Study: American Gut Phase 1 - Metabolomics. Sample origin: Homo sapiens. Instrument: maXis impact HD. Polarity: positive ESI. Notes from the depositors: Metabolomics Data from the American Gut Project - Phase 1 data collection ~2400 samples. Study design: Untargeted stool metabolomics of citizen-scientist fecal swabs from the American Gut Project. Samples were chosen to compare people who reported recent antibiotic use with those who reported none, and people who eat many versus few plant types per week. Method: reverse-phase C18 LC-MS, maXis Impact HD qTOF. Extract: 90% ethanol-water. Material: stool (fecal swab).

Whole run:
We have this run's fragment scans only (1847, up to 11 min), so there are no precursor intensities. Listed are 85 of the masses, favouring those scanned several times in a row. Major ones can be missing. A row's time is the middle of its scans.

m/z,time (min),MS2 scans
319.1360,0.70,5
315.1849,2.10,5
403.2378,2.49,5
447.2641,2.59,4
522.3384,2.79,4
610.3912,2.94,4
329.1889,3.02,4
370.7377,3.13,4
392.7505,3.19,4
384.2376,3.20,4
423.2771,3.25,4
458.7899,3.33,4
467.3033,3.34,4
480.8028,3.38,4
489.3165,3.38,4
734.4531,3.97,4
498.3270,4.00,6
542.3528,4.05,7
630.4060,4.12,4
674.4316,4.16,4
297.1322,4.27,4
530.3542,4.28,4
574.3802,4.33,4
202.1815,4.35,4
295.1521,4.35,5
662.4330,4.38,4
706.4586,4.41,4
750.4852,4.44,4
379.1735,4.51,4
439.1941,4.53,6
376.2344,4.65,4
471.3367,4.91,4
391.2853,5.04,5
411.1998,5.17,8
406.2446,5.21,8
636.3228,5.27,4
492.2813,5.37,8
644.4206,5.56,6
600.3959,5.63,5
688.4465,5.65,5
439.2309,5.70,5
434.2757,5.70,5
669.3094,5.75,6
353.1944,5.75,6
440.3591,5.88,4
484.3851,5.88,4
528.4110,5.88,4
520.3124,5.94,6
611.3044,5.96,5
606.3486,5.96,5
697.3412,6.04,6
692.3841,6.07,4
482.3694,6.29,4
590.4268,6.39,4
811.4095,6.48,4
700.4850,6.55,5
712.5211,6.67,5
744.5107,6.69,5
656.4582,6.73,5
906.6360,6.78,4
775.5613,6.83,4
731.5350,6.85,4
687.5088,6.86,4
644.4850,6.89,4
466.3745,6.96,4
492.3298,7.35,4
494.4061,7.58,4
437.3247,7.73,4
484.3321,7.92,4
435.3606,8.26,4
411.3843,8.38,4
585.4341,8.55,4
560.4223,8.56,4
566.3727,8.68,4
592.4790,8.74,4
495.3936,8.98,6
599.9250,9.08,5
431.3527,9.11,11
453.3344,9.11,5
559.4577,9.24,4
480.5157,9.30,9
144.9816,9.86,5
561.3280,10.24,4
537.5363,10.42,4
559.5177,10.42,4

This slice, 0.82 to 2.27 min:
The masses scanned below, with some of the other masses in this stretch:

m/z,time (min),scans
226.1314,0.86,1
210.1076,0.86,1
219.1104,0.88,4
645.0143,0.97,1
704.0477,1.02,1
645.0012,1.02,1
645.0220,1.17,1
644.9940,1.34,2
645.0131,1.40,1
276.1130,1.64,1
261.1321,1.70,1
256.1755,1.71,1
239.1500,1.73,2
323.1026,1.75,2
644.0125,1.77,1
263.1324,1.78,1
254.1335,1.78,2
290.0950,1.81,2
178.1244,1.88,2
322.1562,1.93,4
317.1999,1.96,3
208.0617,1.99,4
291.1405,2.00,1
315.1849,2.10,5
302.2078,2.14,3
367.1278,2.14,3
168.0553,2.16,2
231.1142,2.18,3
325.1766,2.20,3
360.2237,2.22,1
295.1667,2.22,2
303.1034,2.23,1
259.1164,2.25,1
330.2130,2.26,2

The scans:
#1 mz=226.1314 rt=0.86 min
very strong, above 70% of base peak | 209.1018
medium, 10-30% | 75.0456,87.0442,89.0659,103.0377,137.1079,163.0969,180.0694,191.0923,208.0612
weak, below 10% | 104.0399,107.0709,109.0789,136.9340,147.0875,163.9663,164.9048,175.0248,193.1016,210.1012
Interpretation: Low-mass fragments fit 137.1079 C8H13N2+.

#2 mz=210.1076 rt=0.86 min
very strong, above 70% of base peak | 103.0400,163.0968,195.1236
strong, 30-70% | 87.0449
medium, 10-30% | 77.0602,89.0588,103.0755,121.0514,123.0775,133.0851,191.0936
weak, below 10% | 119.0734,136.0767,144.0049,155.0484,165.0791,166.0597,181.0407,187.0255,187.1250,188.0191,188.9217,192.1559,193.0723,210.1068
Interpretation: Low-mass fragments fit 89.0588 C4H9O2+, 77.0602 C3H9O2+. Often a marker: 89.0588 (polyethylene glycol unit); isomers are possible.

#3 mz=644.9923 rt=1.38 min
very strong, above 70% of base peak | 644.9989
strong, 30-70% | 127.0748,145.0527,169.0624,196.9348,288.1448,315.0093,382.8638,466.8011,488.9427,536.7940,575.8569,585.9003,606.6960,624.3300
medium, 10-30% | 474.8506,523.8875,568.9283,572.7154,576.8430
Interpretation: Reads as inorganic or metal-containing ion.

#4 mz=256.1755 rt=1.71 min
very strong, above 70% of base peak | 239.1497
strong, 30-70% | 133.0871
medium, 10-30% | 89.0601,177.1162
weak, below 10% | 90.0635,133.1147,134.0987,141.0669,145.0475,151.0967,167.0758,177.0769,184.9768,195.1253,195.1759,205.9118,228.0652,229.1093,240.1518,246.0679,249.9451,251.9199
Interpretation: Neutral losses: NH3 to 239.1497. [M+NH4]+ of C10H22O6, probably pentaethylene glycol, OCCOCCOCCOCCOCCO. This scan alone may not settle the call.
Candidates for C10H22O6 [M+NH4]+, with the chance of each:
- pentaethylene glycol, OCCOCCOCCOCCOCCO (0.82)
- something else (0.18)

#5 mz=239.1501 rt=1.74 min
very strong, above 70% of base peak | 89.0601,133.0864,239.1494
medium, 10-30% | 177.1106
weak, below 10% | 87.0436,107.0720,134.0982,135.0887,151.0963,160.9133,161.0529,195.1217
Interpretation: Appears at about the same time as scan 4, and together they fit one molecule, C10H22O6, as [M+NH4]+ there and [M+H]+ here. Peaks explained: 195.1217 C8H19O5+, 151.0963 C6H15O4+, 89.0601 C4H9O2+. [M+H]+ of C10H22O6, probably pentaethylene glycol, OCCOCCOCCOCCOCCO.
Candidates for C10H22O6 [M+H]+, with the chance of each:
- pentaethylene glycol, OCCOCCOCCOCCOCCO (0.75)
- something else (0.25)

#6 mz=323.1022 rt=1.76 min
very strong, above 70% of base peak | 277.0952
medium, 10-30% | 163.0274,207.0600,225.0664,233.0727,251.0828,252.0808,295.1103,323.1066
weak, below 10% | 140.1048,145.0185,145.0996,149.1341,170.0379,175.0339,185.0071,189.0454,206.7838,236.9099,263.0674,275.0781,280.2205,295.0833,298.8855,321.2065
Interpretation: Neutral losses: CH2O2 to 277.0952. Best ion formula, uncertain: C18H15N2O4+. This scan alone may not settle the call.

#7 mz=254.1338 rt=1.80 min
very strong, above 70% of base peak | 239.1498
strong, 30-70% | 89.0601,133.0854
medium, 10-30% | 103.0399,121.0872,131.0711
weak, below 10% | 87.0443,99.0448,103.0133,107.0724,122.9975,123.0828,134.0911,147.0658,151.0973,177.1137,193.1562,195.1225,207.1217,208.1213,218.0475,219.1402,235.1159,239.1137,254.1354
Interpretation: Probably not a sample metabolite as such: magnesium adduct ion, MgC8H21N3O3Na+.

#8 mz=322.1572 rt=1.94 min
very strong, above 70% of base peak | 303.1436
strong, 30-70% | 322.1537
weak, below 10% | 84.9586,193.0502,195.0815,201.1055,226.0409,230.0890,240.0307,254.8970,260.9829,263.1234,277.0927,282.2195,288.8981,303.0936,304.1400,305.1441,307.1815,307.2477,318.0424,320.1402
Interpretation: Best ion formula, uncertain: C19H20N3O2+. This scan alone may not settle the call.

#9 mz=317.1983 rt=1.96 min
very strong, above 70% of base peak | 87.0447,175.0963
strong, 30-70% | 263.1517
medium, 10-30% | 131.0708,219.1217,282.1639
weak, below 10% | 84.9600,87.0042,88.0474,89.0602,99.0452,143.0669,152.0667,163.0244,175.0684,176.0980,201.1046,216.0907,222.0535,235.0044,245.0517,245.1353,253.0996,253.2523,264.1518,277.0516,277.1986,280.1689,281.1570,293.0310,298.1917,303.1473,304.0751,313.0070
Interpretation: Low-mass fragments fit 131.0708 C6H11O3+, 89.0602 C4H9O2+, 87.0447 C4H7O2+.

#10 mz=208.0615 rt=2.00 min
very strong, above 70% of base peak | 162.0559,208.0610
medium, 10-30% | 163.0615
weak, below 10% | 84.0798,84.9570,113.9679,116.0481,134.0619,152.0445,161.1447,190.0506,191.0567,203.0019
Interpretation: Neutral losses: CH2O2 to 162.0559. The ion is C10H10NO4+. This scan alone may not settle the call.

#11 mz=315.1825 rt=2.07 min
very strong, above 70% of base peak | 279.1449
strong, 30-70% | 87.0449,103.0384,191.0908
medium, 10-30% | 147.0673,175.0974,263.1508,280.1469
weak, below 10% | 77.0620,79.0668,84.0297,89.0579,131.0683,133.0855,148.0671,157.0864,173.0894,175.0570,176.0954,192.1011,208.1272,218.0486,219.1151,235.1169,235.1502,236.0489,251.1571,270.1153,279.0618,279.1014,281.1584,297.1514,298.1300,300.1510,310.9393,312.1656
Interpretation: Low-mass fragments fit 103.0384 C4H7O3+, 87.0449 C4H7O2+.

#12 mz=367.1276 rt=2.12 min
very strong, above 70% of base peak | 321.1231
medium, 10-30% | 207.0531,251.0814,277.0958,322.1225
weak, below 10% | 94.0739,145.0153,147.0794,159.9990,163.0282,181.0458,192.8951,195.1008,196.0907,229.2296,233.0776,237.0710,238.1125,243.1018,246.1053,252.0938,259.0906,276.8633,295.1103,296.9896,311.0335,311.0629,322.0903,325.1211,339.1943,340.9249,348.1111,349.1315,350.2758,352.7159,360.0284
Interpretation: Neutral losses: CH2O2 to 321.1231. Best ion formula, uncertain: C18H18F3N2O3+. This scan alone may not settle the call.

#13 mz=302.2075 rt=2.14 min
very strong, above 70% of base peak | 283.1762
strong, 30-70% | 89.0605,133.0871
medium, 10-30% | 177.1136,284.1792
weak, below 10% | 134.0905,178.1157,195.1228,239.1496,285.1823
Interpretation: Probably not a sample metabolite as such: magnesium adduct ion, MgC16H31O2Na+.

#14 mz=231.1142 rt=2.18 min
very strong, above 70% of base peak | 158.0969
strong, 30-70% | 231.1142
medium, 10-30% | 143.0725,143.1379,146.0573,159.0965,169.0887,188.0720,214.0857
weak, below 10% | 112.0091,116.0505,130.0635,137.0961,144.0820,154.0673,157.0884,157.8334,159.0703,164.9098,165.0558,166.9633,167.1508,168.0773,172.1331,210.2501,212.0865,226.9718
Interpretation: Low-mass fragments fit 158.0969 C11H12N+, 137.0961 C9H13O+. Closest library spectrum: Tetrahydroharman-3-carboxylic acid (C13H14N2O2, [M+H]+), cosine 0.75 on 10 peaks; too weak to name it.

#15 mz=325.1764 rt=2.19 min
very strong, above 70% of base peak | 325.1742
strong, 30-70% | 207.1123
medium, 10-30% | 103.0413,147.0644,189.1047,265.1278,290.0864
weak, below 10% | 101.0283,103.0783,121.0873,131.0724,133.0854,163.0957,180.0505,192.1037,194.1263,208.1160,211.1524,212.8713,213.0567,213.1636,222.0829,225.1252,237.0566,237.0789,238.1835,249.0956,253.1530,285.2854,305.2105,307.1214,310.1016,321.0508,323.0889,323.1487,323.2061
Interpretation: Best ion formula, uncertain: C16H25N2O5+. This scan alone may not settle the call.

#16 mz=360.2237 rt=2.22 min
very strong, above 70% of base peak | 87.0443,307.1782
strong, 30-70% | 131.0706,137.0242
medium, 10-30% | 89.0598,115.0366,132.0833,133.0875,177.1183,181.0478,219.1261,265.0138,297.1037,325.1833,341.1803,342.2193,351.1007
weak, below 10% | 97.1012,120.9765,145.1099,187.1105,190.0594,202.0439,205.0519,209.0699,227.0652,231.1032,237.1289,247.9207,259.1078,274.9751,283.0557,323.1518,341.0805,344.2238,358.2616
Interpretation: Low-mass fragments fit 131.0706 C6H11O3+, 97.1012 C7H13+, 89.0598 C4H9O2+, 87.0443 C4H7O2+. Often a marker: 89.0598 (polyethylene glycol unit); isomers are possible.

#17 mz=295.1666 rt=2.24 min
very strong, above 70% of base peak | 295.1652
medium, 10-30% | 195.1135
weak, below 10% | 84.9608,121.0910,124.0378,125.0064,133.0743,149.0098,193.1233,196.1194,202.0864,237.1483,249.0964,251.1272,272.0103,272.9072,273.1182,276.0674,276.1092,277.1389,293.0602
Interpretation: The ion is C15H23N2O4+. This scan alone may not settle the call.

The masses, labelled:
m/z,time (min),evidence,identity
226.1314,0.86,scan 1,no label
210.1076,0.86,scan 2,no label
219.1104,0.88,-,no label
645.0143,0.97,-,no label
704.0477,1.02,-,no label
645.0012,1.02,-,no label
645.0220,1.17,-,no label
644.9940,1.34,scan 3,probably an inorganic or metal-containing ion
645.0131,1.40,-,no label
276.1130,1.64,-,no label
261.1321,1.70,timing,"probably [M+Na]+ of the molecule that gives 239.1500 (likely pentaethylene glycol), usually a lab contaminant"
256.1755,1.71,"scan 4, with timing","probably [M+NH4]+ of the molecule that gives 239.1500 (likely pentaethylene glycol), usually a lab contaminant"
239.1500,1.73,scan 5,"likely pentaethylene glycol, C10H22O6 [M+H]+, usually a lab contaminant"
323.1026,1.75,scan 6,tentatively C18H15N2O4+
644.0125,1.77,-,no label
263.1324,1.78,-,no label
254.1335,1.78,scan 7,probably a magnesium adduct ion
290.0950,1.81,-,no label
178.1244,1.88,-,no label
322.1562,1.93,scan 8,tentatively C19H20N3O2+
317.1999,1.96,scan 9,no label
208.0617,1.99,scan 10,probably C10H10NO4+
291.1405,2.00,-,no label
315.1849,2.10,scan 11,no label
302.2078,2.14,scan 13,probably a magnesium adduct ion
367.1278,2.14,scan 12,tentatively C18H18F3N2O3+
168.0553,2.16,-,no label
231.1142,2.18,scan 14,no label
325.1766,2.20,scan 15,tentatively C16H25N2O5+
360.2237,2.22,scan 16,no label
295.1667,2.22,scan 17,probably C15H23N2O4+
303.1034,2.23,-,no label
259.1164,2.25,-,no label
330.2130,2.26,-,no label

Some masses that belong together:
- At 1.73 min, 3 masses probably come from one molecule, likely pentaethylene glycol (C10H22O6), usually a lab contaminant: 239.1500 [M+H]+, 261.1321 [M+Na]+ and 256.1755 [M+NH4]+.